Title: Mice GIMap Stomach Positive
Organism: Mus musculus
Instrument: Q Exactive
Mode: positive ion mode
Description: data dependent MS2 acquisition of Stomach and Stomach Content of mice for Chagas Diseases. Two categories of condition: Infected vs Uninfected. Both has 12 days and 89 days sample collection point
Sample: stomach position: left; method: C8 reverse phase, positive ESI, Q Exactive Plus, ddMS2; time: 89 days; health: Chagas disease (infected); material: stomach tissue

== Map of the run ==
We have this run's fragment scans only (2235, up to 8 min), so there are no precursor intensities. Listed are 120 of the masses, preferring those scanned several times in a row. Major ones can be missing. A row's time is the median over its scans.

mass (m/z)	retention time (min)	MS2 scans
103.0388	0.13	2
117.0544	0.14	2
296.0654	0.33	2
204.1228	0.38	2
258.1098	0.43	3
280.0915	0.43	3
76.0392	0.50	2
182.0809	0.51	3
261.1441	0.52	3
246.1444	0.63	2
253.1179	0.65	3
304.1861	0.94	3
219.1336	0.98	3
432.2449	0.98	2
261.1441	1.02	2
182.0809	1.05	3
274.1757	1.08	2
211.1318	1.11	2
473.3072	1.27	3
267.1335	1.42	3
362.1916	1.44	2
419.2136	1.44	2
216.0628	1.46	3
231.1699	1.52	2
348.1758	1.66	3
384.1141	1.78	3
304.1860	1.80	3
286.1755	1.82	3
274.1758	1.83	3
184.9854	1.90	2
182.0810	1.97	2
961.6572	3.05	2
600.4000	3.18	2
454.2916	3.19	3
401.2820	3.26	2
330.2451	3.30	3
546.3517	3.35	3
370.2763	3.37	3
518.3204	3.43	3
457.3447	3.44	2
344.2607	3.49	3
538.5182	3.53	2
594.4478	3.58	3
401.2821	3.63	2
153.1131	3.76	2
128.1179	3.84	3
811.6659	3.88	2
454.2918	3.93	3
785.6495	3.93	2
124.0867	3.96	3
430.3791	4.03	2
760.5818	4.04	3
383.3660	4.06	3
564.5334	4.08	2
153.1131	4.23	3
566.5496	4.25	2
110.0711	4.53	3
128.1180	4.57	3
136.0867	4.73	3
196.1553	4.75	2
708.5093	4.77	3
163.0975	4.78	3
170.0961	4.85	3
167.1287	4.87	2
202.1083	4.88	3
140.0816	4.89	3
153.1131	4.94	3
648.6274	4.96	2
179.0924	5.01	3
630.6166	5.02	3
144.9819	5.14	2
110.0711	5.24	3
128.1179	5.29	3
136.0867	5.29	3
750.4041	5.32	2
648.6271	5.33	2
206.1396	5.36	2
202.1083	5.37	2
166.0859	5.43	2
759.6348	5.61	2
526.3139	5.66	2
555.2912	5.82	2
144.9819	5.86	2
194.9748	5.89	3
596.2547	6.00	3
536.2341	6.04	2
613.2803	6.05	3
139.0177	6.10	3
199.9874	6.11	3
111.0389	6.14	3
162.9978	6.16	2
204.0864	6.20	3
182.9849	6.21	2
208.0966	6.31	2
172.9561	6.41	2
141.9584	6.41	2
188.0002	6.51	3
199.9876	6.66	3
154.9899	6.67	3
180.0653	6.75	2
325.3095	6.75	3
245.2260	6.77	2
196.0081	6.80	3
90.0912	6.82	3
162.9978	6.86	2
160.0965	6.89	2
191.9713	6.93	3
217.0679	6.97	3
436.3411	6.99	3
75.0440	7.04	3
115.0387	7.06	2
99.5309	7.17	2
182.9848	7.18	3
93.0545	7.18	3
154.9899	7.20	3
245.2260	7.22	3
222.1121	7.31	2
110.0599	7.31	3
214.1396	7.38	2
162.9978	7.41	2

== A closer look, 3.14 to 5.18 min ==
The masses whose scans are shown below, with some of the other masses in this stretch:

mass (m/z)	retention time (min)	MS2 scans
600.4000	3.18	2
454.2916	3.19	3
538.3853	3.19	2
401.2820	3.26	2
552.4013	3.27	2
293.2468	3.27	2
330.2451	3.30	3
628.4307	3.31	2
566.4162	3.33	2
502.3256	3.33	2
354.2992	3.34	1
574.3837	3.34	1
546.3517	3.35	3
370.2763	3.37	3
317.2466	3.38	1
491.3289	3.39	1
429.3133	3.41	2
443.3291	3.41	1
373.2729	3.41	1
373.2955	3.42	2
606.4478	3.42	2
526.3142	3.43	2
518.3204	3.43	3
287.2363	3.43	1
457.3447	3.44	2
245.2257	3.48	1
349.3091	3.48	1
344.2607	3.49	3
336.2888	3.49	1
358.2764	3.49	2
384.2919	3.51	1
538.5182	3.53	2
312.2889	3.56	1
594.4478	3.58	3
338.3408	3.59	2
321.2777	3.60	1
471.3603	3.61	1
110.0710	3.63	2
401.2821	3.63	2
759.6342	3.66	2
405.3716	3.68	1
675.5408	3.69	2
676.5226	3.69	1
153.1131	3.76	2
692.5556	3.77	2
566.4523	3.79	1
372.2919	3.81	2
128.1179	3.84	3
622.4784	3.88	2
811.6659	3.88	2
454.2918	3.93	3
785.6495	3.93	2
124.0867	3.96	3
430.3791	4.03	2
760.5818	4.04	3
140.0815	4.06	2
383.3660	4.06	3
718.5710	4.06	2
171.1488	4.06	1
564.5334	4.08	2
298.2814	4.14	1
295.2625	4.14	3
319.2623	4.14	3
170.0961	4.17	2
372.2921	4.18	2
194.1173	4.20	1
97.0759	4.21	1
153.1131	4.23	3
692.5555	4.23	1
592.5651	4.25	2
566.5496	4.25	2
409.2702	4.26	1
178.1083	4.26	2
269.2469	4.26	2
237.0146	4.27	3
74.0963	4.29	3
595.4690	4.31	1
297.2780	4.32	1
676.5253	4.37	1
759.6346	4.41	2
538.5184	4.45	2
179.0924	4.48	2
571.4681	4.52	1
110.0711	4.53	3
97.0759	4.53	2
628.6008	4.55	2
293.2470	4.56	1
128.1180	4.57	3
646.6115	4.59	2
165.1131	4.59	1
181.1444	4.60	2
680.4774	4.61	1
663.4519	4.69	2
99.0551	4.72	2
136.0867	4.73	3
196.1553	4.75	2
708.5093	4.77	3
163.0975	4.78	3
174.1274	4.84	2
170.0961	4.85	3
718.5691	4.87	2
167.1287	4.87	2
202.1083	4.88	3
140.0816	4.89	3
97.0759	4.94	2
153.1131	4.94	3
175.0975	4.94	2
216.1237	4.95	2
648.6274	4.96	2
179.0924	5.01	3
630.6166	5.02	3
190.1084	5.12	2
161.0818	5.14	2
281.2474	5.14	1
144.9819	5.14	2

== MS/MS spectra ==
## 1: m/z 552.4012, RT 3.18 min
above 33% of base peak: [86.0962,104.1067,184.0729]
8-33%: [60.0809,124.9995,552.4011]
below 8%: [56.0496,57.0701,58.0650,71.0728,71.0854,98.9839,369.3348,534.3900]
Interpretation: Lipid: LPC 20:0 (C28H58NO7P, [M+H]+).
Fragment ions: 552.4011 = precursor; 534.3900 = C28H57NO6P+ loss of H2O; 184.0729 = C5H15NO4P+; 124.9995 = C2H6O4P+; 104.1067 = C5H14NO+; 86.0962 = C5H12N+; 60.0809 = C3H10N+

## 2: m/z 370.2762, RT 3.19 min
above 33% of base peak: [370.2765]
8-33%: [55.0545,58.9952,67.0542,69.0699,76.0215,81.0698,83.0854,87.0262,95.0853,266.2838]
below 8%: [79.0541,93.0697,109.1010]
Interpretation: Best ion formula, uncertain: C21H40NO2S+.
Fragment ions: 370.2765 = precursor; 266.2838 = C18H36N+; 109.1010 = C8H13+; 95.0853 = C7H11+; 93.0697 = C7H9+; 87.0262 = C4H7S+; 83.0854 = C6H11+; 81.0698 = C6H9+; 79.0541 = C6H7+; 76.0215 = C2H6NS+; 69.0699 = C5H9+; 67.0542 = C5H7+; 58.9952 = C2H3S+; 55.0545 = C4H7+
Chance of each structure for C21H39NO2S [M+H]+: CCCCCCCCC=CCCCCCCCC1NC(C(=O)O)CS1 (in silico) (0.16); other (0.84)

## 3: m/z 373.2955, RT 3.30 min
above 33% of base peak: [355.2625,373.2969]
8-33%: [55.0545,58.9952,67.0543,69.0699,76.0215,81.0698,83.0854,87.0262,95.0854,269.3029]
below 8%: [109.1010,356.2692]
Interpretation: Likely formula C21H41NO2S ([M+H]+, ion C21H42NO2S+). The selected precursor is its M+1 isotope peak.

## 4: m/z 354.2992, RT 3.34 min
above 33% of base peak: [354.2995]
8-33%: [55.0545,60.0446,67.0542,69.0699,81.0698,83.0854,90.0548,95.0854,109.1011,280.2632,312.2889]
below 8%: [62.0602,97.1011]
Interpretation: Likely formula C21H39NO3 ([M+H]+, ion C21H40NO3+). Likely class: Fatty Acyls.
Fragment ions: 354.2995 = precursor; 312.2889 = C19H38NO2+ loss of C2H2O; 280.2632 = C18H34NO+ loss of C3H6O2; 109.1011 = C8H13+; 97.1011 = C7H13+; 95.0854 = C7H11+; 90.0548 = C3H8NO2+; 83.0854 = C6H11+; 81.0698 = C6H9+; 69.0699 = C5H9+; 67.0542 = C5H7+; 62.0602 = C2H8NO+; 60.0446 = C2H6NO+; 55.0545 = C4H7+
Chance of each structure: methyl 10-acetamido-9-hydroxyoctadecanoate, CCCCCCCCC(NC(C)=O)C(O)CCCCCCCC(=O)OC as [M+H-H2O]+ (0.18); CCCCCCCCC1N=C(C)OC1CCCCCCCC(=O)OC as [M+H]+ (0.08); methyl 8-[(2S,3R)-1-acetyl-3-octylaziridin-2-yl]octanoate, CCCCCCCCC1C(CCCCCCCC(=O)OC)N1C(C)=O as [M+H]+ (0.07); CCCCCCCCC1OC(C)=NC1CCCCCCCC(=O)OC as [M+H]+ (0.06); other (0.61)

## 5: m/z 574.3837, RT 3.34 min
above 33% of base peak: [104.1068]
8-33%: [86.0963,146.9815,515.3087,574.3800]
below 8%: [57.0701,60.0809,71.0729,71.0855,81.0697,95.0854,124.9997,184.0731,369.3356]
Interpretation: Appears at about the same time as scan 1, and the two masses fit one molecule, C28H58NO7P, as [M+H]+ there and [M+Na]+ here. That would make the ion C28H58NNaO7P+.
Fragment ions: 574.3800 = precursor; 515.3087 = C25H49NaO7P+ loss of C3H9N; 369.3356 = C23H45O3+; 146.9815 = C2H5NaO4P+; 104.1068 = C5H14NO+; 86.0963 = C5H12N+; 60.0809 = C3H10N+; 57.0701 = C4H9+

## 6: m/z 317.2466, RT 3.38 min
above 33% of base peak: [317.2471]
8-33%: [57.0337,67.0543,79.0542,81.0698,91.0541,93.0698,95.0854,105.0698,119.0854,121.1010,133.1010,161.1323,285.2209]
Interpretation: Composition C21H33O2+; not identified further.
Fragment ions: 317.2471 = precursor; 285.2209 = C20H29O+ loss of CH4O; 161.1323 = C12H17+; 133.1010 = C10H13+; 121.1010 = C9H13+; 119.0854 = C9H11+; 105.0698 = C8H9+; 95.0854 = C7H11+; 93.0698 = C7H9+; 91.0541 = C7H7+; 81.0698 = C6H9+; 79.0542 = C6H7+; 67.0543 = C5H7+; 57.0337 = C3H5O+

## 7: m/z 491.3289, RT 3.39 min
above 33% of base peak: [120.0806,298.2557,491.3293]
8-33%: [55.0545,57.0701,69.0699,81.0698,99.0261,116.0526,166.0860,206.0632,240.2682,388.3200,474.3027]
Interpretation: Likely formula C28H46N2O3S ([M+H]+, ion C28H47N2O3S+). Likely class: Carboxylic acids and derivatives.
Fragment ions: 491.3293 = precursor; 474.3027 = C28H44NO3S+ loss of NH3; 388.3200 = C25H42NO2+; 298.2557 = C18H36NS+; 240.2682 = C16H34N+; 206.0632 = C11H12NOS+; 166.0860 = C9H12NO2+; 120.0806 = C8H10N+; 116.0526 = C5H10NS+; 99.0261 = C5H7S+; 81.0698 = C6H9+; 69.0699 = C5H9+; 57.0701 = C4H9+; 55.0545 = C4H7+
Chance of each structure for C28H46N2O3S [M+H]+: CCCCCCCCCCCCCCCC1NC(C(=O)NC(Cc2ccccc2)C(=O)O)CS1 (in silico) (0.17); other (0.83)

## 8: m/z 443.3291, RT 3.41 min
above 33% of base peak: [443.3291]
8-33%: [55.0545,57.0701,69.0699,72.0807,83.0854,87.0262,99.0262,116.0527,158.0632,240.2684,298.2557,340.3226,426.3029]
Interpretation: Likely formula C24H46N2O3S ([M+H]+, ion C24H47N2O3S+). Likely class: Carboxylic acids and derivatives.
Fragment ions: 443.3291 = precursor; 426.3029 = C24H44NO3S+ loss of NH3; 298.2557 = C18H36NS+; 240.2684 = C16H34N+; 158.0632 = C7H12NOS+; 116.0527 = C5H10NS+; 99.0262 = C5H7S+; 87.0262 = C4H7S+; 83.0854 = C6H11+; 72.0807 = C4H10N+; 69.0699 = C5H9+; 57.0701 = C4H9+; 55.0545 = C4H7+
Chance of each structure for C24H46N2O3S [M+H]+: CCCCCCCCCCCCCCCC1NC(C(=O)NC(C(=O)O)C(C)C)CS1 (in silico) (0.16); other (0.84)

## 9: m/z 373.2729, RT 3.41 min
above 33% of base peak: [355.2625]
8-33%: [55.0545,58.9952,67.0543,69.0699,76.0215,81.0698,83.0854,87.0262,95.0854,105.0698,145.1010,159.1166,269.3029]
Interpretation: Composition C24H37O3+; not identified further. Likely class: Steroids and steroid derivatives.
Fragment ions: 355.2625 = C24H35O2+ loss of H2O; 159.1166 = C12H15+; 145.1010 = C11H13+; 105.0698 = C8H9+; 95.0854 = C7H11+; 83.0854 = C6H11+; 81.0698 = C6H9+; 69.0699 = C5H9+; 67.0543 = C5H7+; 55.0545 = C4H7+

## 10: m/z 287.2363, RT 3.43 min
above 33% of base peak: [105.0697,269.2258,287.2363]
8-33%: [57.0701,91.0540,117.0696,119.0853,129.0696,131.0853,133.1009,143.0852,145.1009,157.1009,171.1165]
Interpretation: Composition C20H31O+; not identified further.
Fragment ions: 287.2363 = precursor; 269.2258 = C20H29+ loss of H2O; 171.1165 = C13H15+; 157.1009 = C12H13+; 145.1009 = C11H13+; 143.0852 = C11H11+; 133.1009 = C10H13+; 131.0853 = C10H11+; 129.0696 = C10H9+; 119.0853 = C9H11+; 117.0696 = C9H9+; 105.0697 = C8H9+; 91.0540 = C7H7+; 57.0701 = C4H9+

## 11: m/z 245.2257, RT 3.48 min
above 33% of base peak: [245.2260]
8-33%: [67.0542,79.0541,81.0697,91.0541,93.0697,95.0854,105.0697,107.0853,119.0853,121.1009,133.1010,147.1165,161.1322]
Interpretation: Formula only (level 4): ion C18H29+; adduct uncertain.
Fragment ions: 245.2260 = precursor; 161.1322 = C12H17+ loss of C6H12; 147.1165 = C11H15+ loss of C7H14; 133.1010 = C10H13+; 121.1009 = C9H13+; 119.0853 = C9H11+; 107.0853 = C8H11+; 105.0697 = C8H9+; 95.0854 = C7H11+; 93.0697 = C7H9+; 91.0541 = C7H7+; 81.0697 = C6H9+; 79.0541 = C6H7+; 67.0542 = C5H7+

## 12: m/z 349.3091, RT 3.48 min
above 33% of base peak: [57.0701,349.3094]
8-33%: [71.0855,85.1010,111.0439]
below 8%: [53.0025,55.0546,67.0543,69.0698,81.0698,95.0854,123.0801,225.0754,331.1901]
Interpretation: Composition C23H41O2+; not identified further.
Fragment ions: 349.3094 = precursor; 111.0439 = C6H7O2+; 85.1010 = C6H13+; 71.0855 = C5H11+; 69.0698 = C5H9+; 57.0701 = C4H9+; 53.0025 = C3HO+

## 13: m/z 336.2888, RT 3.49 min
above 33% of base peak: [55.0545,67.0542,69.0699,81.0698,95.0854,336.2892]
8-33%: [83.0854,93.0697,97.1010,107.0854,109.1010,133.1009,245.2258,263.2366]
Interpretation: Composition C21H38NO2+; not identified further.
Fragment ions: 336.2892 = precursor; 263.2366 = C18H31O+ loss of C3H7NO; 245.2258 = C18H29+ loss of C3H9NO2; 133.1009 = C10H13+; 109.1010 = C8H13+; 107.0854 = C8H11+; 97.1010 = C7H13+; 95.0854 = C7H11+; 93.0697 = C7H9+; 83.0854 = C6H11+; 81.0698 = C6H9+; 69.0699 = C5H9+; 67.0542 = C5H7+; 55.0545 = C4H7+

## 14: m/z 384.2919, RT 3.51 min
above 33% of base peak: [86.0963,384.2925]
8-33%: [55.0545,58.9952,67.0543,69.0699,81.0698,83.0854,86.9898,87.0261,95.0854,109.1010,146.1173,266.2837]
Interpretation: Best ion formula, uncertain: C22H42NO2S+.
Fragment ions: 384.2925 = precursor; 266.2837 = C18H36N+; 146.1173 = C7H16NO2+; 109.1010 = C8H13+; 95.0854 = C7H11+; 87.0261 = C4H7S+; 86.9898 = C3H3OS+; 86.0963 = C5H12N+; 83.0854 = C6H11+; 81.0698 = C6H9+; 69.0699 = C5H9+; 67.0543 = C5H7+; 58.9952 = C2H3S+; 55.0545 = C4H7+
Chance of each structure for C22H41NO2S [M+H]+: CCCCCCCCC=CCCCCCCCC1NC(C(=O)OC)CS1 (in silico) (0.19); other (0.81)

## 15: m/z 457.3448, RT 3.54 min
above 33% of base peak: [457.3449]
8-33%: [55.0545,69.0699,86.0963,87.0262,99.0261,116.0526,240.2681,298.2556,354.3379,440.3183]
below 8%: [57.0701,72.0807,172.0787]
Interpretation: Likely formula C25H48N2O3S ([M+H]+, ion C25H49N2O3S+). Likely class: Carboxylic acids and derivatives.
Fragment ions: 457.3449 = precursor; 440.3183 = C25H46NO3S+ loss of NH3; 298.2556 = C18H36NS+; 240.2681 = C16H34N+; 172.0787 = C8H14NOS+; 116.0526 = C5H10NS+; 99.0261 = C5H7S+; 87.0262 = C4H7S+; 86.0963 = C5H12N+; 72.0807 = C4H10N+; 69.0699 = C5H9+; 57.0701 = C4H9+; 55.0545 = C4H7+

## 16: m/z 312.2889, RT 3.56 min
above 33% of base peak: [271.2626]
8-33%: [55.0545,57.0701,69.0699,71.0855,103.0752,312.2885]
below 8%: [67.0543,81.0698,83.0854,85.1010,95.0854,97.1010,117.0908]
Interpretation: Best ion formula, uncertain: C19H38NO2+.
Fragment ions: 312.2885 = precursor; 271.2626 = C17H35O2+ loss of C2H3N; 117.0908 = C6H13O2+; 103.0752 = C5H11O2+; 97.1010 = C7H13+; 95.0854 = C7H11+; 83.0854 = C6H11+; 81.0698 = C6H9+; 71.0855 = C5H11+; 69.0699 = C5H9+; 57.0701 = C4H9+; 55.0545 = C4H7+

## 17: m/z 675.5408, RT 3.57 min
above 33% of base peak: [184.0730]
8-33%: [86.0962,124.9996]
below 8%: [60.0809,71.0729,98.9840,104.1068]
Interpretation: Level 3: SM 32:1;O2 | C37H75N2O6P | [M+H]+. Only the total of carbons and double bonds is known.
Fragment ions: 184.0730 = C5H15NO4P+; 124.9996 = C2H6O4P+; 86.0962 = C5H12N+; 60.0809 = C3H10N+

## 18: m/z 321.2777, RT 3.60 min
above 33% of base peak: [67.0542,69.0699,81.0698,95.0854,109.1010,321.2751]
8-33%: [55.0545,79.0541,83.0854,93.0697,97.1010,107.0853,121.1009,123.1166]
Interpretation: A weak lead: FA 20:2;O methyl ester, C21H38O3, [M+H-H2O]+.
Fragment ions: 321.2751 = precursor; 123.1166 = C9H15+; 121.1009 = C9H13+; 109.1010 = C8H13+; 107.0853 = C8H11+; 97.1010 = C7H13+; 95.0854 = C7H11+; 93.0697 = C7H9+; 83.0854 = C6H11+; 81.0698 = C6H9+; 79.0541 = C6H7+; 69.0699 = C5H9+; 67.0542 = C5H7+; 55.0545 = C4H7+

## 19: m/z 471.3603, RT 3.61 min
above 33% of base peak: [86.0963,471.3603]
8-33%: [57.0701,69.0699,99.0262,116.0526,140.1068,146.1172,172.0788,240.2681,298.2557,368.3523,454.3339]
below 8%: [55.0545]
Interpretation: Best ion formula, uncertain: C26H51N2O3S+.
Fragment ions: 471.3603 = precursor; 454.3339 = C26H48NO3S+ loss of NH3; 368.3523 = C23H46NO2+; 298.2557 = C18H36NS+; 240.2681 = C16H34N+; 172.0788 = C8H14NOS+; 146.1172 = C7H16NO2+; 140.1068 = C8H14NO+; 116.0526 = C5H10NS+; 99.0262 = C5H7S+; 86.0963 = C5H12N+; 69.0699 = C5H9+; 57.0701 = C4H9+; 55.0545 = C4H7+

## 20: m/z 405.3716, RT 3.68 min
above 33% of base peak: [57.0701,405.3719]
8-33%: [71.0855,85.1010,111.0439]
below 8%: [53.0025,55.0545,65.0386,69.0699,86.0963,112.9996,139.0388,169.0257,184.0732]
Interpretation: Composition C27H49O2+; not identified further. Likely class: Phenols.
Fragment ions: 405.3719 = precursor; 111.0439 = C6H7O2+; 85.1010 = C6H13+; 71.0855 = C5H11+; 57.0701 = C4H9+; 53.0025 = C3HO+

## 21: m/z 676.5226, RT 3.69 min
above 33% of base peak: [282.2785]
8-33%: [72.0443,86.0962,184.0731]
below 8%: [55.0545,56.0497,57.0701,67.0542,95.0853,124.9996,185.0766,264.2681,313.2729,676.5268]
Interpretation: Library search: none. Formula: undetermined. Fragments with one fitting formula: 86.0962 C5H12N+, 72.0443 C3H6NO+.

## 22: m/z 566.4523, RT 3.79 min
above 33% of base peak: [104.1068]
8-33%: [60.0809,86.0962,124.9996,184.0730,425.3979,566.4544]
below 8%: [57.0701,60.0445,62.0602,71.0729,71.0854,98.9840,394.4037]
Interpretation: Likely formula C30H64NO6P ([M+H]+, ion C30H65NO6P+). Likely class: Glycerophospholipids.
Fragment ions: 566.4544 = precursor; 425.3979 = C27H53O3+; 184.0730 = C5H15NO4P+; 124.9996 = C2H6O4P+; 104.1068 = C5H14NO+; 98.9840 = H4O4P+; 86.0962 = C5H12N+; 60.0809 = C3H10N+; 57.0701 = C4H9+

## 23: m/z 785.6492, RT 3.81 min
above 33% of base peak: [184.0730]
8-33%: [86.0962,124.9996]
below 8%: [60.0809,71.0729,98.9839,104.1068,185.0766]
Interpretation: SM 40:2;O2, C45H89N2O6P, [M+H]+; sphingomyelin by its class-specific fragments.
Fragment ions: 184.0730 = C5H15NO4P+; 124.9996 = C2H6O4P+; 86.0962 = C5H12N+; 60.0809 = C3H10N+

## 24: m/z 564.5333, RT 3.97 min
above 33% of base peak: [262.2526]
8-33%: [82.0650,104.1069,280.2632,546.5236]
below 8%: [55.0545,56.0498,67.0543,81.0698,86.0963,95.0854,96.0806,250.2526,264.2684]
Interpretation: A weak lead: Cer 36:2;O2, C36H69NO3, [M+H]+.
Fragment ions: 546.5236 = C36H68NO2+ loss of H2O; 280.2632 = C18H34NO+; 264.2684 = C18H34N+; 262.2526 = C18H32N+; 250.2526 = C17H32N+; 104.1069 = C5H14NO+; 96.0806 = C6H10N+; 95.0854 = C7H11+; 86.0963 = C5H12N+; 82.0650 = C5H8N+; 81.0698 = C6H9+; 67.0543 = C5H7+; 56.0498 = C3H6N+; 55.0545 = C4H7+

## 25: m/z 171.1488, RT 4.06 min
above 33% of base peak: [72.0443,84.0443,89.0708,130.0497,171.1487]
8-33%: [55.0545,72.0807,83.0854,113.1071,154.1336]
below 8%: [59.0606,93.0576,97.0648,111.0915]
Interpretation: Likely formula C9H18N2O ([M+H]+, ion C9H19N2O+).
Fragment ions: 171.1487 = precursor; 113.1071 = C6H13N2+ loss of C3H6O; 111.0915 = C6H11N2+ loss of C3H8O; 97.0648 = C6H9O+ loss of C3H10N2; 89.0708 = C3H9N2O+ loss of C6H10; 84.0443 = C4H6NO+ loss of C5H13N; 83.0854 = C6H11+ loss of C3H8N2O; 72.0807 = C4H10N+ loss of C5H9NO; 72.0443 = C3H6NO+ loss of C6H13N; 59.0606 = C2H7N2+; 55.0545 = C4H7+

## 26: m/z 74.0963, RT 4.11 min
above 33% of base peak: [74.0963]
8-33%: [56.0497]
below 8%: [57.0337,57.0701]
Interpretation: Best ion formula, uncertain: C4H12N+.

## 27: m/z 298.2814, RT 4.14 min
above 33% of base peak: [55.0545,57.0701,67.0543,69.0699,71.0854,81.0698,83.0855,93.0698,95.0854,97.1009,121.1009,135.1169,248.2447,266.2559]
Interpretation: A weak lead: FA 18:1 methyl ester, C19H36O2, [M+H]+. The selected precursor is its M+1 isotope peak.

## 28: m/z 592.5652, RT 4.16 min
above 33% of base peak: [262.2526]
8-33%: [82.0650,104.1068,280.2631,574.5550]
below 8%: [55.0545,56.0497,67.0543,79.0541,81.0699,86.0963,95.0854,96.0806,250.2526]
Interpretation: A weak lead: Cer 38:2;O2, C38H73NO3, [M+H]+.
Fragment ions: 574.5550 = C38H72NO2+ loss of H2O; 280.2631 = C18H34NO+; 262.2526 = C18H32N+; 250.2526 = C17H32N+; 104.1068 = C5H14NO+; 96.0806 = C6H10N+; 95.0854 = C7H11+; 86.0963 = C5H12N+; 82.0650 = C5H8N+; 81.0699 = C6H9+; 79.0541 = C6H7+; 67.0543 = C5H7+; 56.0497 = C3H6N+; 55.0545 = C4H7+

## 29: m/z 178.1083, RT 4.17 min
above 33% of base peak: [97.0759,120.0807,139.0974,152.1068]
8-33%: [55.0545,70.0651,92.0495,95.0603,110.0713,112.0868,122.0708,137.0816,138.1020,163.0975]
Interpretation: Composition C8H12N5+; not identified further. A better scan would help confirm this.
Fragment ions: 139.0974 = C6H11N4+ loss of C2HN; 138.1020 = C7H12N3+ loss of CN2; 137.0816 = C6H9N4+ loss of C2H3N; 122.0708 = C6H8N3+ loss of C2H4N2; 112.0868 = C5H10N3+ loss of C3H2N2; 110.0713 = C5H8N3+ loss of C3H4N2; 97.0759 = C5H9N2+ loss of C3H3N3; 95.0603 = C5H7N2+ loss of C3H5N3; 92.0495 = C6H6N+ loss of C2H6N4; 70.0651 = C4H8N+; 55.0545 = C4H7+

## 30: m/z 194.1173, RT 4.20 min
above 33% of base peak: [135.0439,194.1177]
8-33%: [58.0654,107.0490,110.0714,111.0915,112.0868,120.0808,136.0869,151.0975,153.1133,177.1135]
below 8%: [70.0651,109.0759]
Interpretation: Likely formula C11H15NO2 ([M+H]+, ion C11H16NO2+).
Fragment ions: 194.1177 = precursor; 135.0439 = C8H7O2+ loss of C3H9N; 120.0808 = C8H10N+ loss of C3H6O2; 107.0490 = C7H7O+ loss of C4H9NO; 70.0651 = C4H8N+; 58.0654 = C3H8N+

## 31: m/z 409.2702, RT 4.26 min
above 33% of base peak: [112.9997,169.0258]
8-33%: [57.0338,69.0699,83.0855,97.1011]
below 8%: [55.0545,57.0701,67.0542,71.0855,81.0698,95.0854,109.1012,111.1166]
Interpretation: Likely formula C20H41O6P ([M+H]+, ion C20H42O6P+).
Fragment ions: 169.0258 = C4H10O5P+; 112.9997 = CH6O4P+; 97.1011 = C7H13+; 95.0854 = C7H11+; 83.0855 = C6H11+; 81.0698 = C6H9+; 71.0855 = C5H11+; 69.0699 = C5H9+; 57.0701 = C4H9+; 57.0338 = C3H5O+; 55.0545 = C4H7+
Chance of each structure for C20H41O6P [M+H]+: CCCCCCCCCCCCCCCC1OCC(COP(=O)(O)OC)O1 (in silico) (0.19); other (0.81)

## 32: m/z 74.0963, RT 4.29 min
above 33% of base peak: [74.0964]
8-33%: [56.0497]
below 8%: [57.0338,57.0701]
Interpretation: Best ion formula, uncertain: C4H12N+.

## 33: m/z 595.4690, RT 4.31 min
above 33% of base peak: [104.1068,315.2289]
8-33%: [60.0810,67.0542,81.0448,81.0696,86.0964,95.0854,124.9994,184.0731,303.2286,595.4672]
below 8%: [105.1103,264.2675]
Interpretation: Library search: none. Formula: undetermined. Fragments with one fitting formula: 104.1068 C5H14NO+, 95.0854 C7H11+, 86.0964 C5H12N+, 81.0696 C6H9+, 81.0448 C4H5N2+, 67.0542 C5H7+, 60.0810 C3H10N+. Possible markers: 104.1068 (choline).

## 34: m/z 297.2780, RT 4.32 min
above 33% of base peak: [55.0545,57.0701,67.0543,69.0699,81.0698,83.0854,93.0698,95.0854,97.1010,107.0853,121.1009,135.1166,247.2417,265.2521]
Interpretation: A weak lead: FA 18:1 methyl ester, C19H36O2, [M+H]+.
Fragment ions: 265.2521 = C18H33O+ loss of CH4O; 247.2417 = C18H31+; 135.1166 = C10H15+; 121.1009 = C9H13+; 107.0853 = C8H11+; 97.1010 = C7H13+; 95.0854 = C7H11+; 93.0698 = C7H9+; 83.0854 = C6H11+; 81.0698 = C6H9+; 69.0699 = C5H9+; 67.0543 = C5H7+; 57.0701 = C4H9+; 55.0545 = C4H7+

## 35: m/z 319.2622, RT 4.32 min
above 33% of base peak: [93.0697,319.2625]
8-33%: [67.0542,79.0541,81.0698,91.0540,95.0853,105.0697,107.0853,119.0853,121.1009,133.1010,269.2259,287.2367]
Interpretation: A weak lead: FA 20:3;O methyl ester, C21H36O3, [M+H-H2O]+.
Fragment ions: 319.2625 = precursor; 287.2367 = C20H31O+ loss of CH4O; 269.2259 = C20H29+; 133.1010 = C10H13+; 121.1009 = C9H13+; 119.0853 = C9H11+; 107.0853 = C8H11+; 105.0697 = C8H9+; 95.0853 = C7H11+; 93.0697 = C7H9+; 91.0540 = C7H7+; 81.0698 = C6H9+; 79.0541 = C6H7+; 67.0542 = C5H7+

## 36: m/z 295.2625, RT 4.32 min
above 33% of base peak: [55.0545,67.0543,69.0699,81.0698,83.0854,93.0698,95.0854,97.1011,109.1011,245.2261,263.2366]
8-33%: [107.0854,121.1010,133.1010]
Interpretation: A weak lead: FA 18:1;O methyl ester, C19H36O3, [M+H-H2O]+.
Fragment ions: 263.2366 = C18H31O+ loss of CH4O; 245.2261 = C18H29+; 133.1010 = C10H13+; 121.1010 = C9H13+; 109.1011 = C8H13+; 107.0854 = C8H11+; 97.1011 = C7H13+; 95.0854 = C7H11+; 93.0698 = C7H9+; 83.0854 = C6H11+; 81.0698 = C6H9+; 69.0699 = C5H9+; 67.0543 = C5H7+; 55.0545 = C4H7+

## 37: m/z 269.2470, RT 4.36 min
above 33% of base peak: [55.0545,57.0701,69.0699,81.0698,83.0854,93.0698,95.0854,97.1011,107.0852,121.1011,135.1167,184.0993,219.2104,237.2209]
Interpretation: Composition C17H33O2+; not identified further. Likely class: Fatty Acyls.
Fragment ions: 237.2209 = C16H29O+ loss of CH4O; 219.2104 = C16H27+; 135.1167 = C10H15+; 121.1011 = C9H13+; 107.0852 = C8H11+; 97.1011 = C7H13+; 95.0854 = C7H11+; 93.0698 = C7H9+; 83.0854 = C6H11+; 81.0698 = C6H9+; 69.0699 = C5H9+; 57.0701 = C4H9+; 55.0545 = C4H7+

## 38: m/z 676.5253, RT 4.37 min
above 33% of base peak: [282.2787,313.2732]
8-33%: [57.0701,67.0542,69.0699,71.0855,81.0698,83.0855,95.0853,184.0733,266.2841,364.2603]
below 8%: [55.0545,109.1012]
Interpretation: Best ion formula, uncertain: C37H75NO7P+. Likely class: Glycerophospholipids.
Fragment ions: 364.2603 = C18H39NO4P+; 313.2732 = C19H37O3+; 282.2787 = C18H36NO+; 266.2841 = C18H36N+; 184.0733 = C5H15NO4P+; 109.1012 = C8H13+; 95.0853 = C7H11+; 83.0855 = C6H11+; 81.0698 = C6H9+; 71.0855 = C5H11+; 69.0699 = C5H9+; 67.0542 = C5H7+; 57.0701 = C4H9+; 55.0545 = C4H7+

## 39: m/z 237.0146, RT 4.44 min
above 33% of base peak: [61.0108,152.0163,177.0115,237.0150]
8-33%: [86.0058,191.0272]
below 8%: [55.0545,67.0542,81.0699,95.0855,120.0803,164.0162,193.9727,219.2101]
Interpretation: Tentatively 2-(4,5-dihydro-1,3-thiazol-2-yl)-1,3-benzothiazol-6-ol, Oc1ccc2nc(C3=NCCS3)sc2c1 (C10H8N2OS2, [M+H]+). Likely class: Benzothiazoles.
Fragment ions: 237.0150 = precursor; 191.0272 = C9H7N2OS+ loss of CH2S; 177.0115 = C8H5N2OS+ loss of C2H4S; 164.0162 = C8H6NOS+ loss of C2H3NS; 152.0163 = C7H6NOS+ loss of C3H3NS; 86.0058 = C3H4NS+; 61.0108 = C2H5S+
Chance of each structure for C10H8N2OS2 [M+H]+: 2-(4,5-dihydro-1,3-thiazol-2-yl)-1,3-benzothiazol-6-ol, Oc1ccc2nc(C3=NCCS3)sc2c1 (0.52); 2-(4,5-dihydro-1,3-thiazol-2-yl)-1,2-benzothiazol-3-one, O=c1c2ccccc2sn1C1=NCCS1 (0.04); 2-(4,5-dihydro-1,3-thiazol-2-yl)-1,3-benzothiazol-4-ol, Oc1cccc2sc(C3=NCCS3)nc12 (0.04); other (0.40)

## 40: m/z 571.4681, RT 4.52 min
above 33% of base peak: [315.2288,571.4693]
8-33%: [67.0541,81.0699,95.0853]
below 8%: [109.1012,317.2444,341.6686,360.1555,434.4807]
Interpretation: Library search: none. Tentative formulas, best first: C35H64NaO4+, score 0.14. Fragments with one fitting formula: 95.0853 C7H11+, 81.0699 C6H9+, 67.0541 C5H7+.

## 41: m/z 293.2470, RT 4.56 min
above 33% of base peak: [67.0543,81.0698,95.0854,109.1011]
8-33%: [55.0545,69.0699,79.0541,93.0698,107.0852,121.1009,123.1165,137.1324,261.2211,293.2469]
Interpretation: A weak lead: FA 18:3 methyl ester, C19H32O2, [M+H]+.
Fragment ions: 293.2469 = precursor; 261.2211 = C18H29O+ loss of CH4O; 137.1324 = C10H17+; 123.1165 = C9H15+; 121.1009 = C9H13+; 109.1011 = C8H13+; 107.0852 = C8H11+; 95.0854 = C7H11+; 93.0698 = C7H9+; 81.0698 = C6H9+; 79.0541 = C6H7+; 69.0699 = C5H9+; 67.0543 = C5H7+; 55.0545 = C4H7+

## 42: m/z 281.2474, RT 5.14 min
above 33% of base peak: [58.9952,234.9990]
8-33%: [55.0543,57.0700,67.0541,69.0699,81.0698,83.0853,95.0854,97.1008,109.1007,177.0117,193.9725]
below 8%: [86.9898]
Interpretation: Composition C18H33O2+; not identified further. Likely class: Fatty Acyls.
Fragment ions: 109.1007 = C8H13+; 97.1008 = C7H13+; 95.0854 = C7H11+; 83.0853 = C6H11+; 81.0698 = C6H9+; 69.0699 = C5H9+; 67.0541 = C5H7+; 57.0700 = C4H9+; 55.0543 = C4H7+

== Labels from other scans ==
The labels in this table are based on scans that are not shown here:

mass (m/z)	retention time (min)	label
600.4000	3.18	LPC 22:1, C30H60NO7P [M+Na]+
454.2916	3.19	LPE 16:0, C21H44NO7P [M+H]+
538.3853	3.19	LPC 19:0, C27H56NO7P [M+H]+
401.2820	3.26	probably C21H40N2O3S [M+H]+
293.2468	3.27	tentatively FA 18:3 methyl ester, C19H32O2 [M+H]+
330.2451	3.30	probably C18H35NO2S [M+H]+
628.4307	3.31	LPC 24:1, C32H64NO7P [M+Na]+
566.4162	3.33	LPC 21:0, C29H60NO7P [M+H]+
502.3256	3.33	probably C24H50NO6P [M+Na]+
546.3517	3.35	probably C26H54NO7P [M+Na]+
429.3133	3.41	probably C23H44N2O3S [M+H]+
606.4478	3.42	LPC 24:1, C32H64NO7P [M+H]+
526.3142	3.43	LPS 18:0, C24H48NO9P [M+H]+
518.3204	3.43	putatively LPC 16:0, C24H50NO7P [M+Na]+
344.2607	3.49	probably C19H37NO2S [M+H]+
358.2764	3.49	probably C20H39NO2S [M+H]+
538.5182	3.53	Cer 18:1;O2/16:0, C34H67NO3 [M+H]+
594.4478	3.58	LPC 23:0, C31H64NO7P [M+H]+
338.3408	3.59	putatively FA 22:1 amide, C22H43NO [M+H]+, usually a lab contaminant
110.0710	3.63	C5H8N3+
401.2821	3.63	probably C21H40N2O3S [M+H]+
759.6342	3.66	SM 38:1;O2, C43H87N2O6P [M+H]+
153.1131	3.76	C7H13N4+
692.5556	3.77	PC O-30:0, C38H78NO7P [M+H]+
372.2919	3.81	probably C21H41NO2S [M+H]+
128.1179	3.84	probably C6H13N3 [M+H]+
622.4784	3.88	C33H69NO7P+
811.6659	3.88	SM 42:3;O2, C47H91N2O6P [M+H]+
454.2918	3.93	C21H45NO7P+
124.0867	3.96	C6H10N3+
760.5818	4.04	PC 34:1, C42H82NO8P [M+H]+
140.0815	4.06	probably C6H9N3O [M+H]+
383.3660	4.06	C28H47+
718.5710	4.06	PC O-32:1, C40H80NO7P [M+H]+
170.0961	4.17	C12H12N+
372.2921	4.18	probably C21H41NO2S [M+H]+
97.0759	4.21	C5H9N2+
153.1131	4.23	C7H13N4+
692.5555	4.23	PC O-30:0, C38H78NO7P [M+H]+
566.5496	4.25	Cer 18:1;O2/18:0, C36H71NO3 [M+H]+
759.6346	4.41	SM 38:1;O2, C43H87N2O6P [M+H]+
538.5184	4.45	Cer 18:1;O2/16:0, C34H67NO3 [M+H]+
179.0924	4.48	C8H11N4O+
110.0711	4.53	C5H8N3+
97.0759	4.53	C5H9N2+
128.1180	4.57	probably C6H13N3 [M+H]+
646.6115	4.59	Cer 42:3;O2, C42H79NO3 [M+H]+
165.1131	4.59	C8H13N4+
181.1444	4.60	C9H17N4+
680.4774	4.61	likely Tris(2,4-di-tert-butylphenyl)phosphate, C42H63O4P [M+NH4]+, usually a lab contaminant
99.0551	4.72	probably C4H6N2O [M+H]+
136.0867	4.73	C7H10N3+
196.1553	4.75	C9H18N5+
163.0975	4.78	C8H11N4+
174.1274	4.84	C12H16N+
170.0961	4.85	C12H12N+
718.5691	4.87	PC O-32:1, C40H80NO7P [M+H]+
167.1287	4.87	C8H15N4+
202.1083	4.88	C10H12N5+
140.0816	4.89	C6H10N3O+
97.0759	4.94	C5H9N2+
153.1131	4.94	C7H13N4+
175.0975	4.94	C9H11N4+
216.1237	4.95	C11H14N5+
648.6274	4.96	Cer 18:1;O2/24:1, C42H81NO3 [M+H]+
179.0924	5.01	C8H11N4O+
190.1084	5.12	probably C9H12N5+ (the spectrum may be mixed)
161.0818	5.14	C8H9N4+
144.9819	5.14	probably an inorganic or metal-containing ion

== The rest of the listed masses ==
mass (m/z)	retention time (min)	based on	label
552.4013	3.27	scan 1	LPC 20:0, C28H58NO7P [M+H]+
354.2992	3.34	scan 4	probably C21H39NO3 [M+H]+
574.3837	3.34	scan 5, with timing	probably [M+Na]+ of the molecule that gives 552.4013 (LPC 20:0)
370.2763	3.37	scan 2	tentatively C21H40NO2S+
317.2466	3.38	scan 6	C21H33O2+
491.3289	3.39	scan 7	probably C28H46N2O3S [M+H]+
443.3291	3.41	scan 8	probably C24H46N2O3S [M+H]+
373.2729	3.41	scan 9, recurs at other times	C24H37O3+ (perhaps background, or a peak's tail)
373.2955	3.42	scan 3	perhaps an isotope peak of C21H42NO2S+
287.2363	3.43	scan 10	C20H31O+
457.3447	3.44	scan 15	probably C25H48N2O3S [M+H]+
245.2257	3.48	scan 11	C18H29+
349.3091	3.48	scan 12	C23H41O2+
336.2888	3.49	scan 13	C21H38NO2+
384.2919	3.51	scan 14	tentatively C22H42NO2S+
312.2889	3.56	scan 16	tentatively C19H38NO2+
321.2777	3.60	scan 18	tentatively FA 20:2;O methyl ester, C21H38O3 [M+H-H2O]+
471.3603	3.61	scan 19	tentatively C26H51N2O3S+
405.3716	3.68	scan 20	C27H49O2+
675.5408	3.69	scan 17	SM 32:1;O2, C37H75N2O6P [M+H]+
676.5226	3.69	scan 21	no label
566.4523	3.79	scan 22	probably C30H64NO6P [M+H]+
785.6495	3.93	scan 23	SM 40:2;O2, C45H89N2O6P [M+H]+
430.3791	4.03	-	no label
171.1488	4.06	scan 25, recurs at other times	probably C9H18N2O [M+H]+ (perhaps background, or a peak's tail)
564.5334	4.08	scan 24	tentatively Cer 36:2;O2, C36H69NO3 [M+H]+
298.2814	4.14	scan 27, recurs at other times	perhaps an isotope peak of C19H37O2+ (perhaps background, or a peak's tail)
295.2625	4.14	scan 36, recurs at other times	tentatively FA 18:1;O methyl ester, C19H36O3 [M+H-H2O]+ (perhaps background, or a peak's tail)
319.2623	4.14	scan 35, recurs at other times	tentatively FA 20:3;O methyl ester, C21H36O3 [M+H-H2O]+ (perhaps background, or a peak's tail)
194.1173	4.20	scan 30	probably C11H15NO2 [M+H]+
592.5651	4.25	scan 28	tentatively Cer 38:2;O2, C38H73NO3 [M+H]+
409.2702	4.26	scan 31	probably C20H41O6P [M+H]+
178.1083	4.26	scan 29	probably C8H12N5+
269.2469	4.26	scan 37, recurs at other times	C17H33O2+ (perhaps background, or a peak's tail)
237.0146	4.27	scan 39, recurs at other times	tentatively 2-(4,5-dihydro-1,3-thiazol-2-yl)-1,3-benzothiazol-6-ol, C10H8N2OS2 [M+H]+ (perhaps background, or a peak's tail)
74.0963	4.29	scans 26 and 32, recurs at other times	tentatively C4H12N+ (perhaps background, or a peak's tail)
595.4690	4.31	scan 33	no label
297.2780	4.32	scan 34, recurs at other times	tentatively FA 18:1 methyl ester, C19H36O2 [M+H]+ (perhaps background, or a peak's tail)
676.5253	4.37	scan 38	tentatively C37H75NO7P+
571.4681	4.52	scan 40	no label
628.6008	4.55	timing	probably [M+H-H2O]+ of the molecule that gives 646.6115 (Cer 42:3;O2)
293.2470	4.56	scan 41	tentatively FA 18:3 methyl ester, C19H32O2 [M+H]+
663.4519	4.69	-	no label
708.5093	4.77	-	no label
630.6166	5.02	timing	probably [M+H-H2O]+ of the molecule that gives 648.6274 (Cer 18:1;O2/24:1)
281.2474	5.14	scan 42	C18H33O2+

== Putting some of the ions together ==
- At 3.27 min, 2 masses probably come from one molecule, LPC 20:0 (C28H58NO7P): 552.4013 [M+H]+ and 574.3837 [M+Na]+.
- At 4.59 min, 2 masses probably come from one molecule, Cer 42:3;O2 (C42H79NO3): 646.6115 [M+H]+ and 628.6008 [M+H-H2O]+.
- At 4.96 min, 2 masses probably come from one molecule, Cer 18:1;O2/24:1 (C42H81NO3): 648.6274 [M+H]+ and 630.6166 [M+H-H2O]+.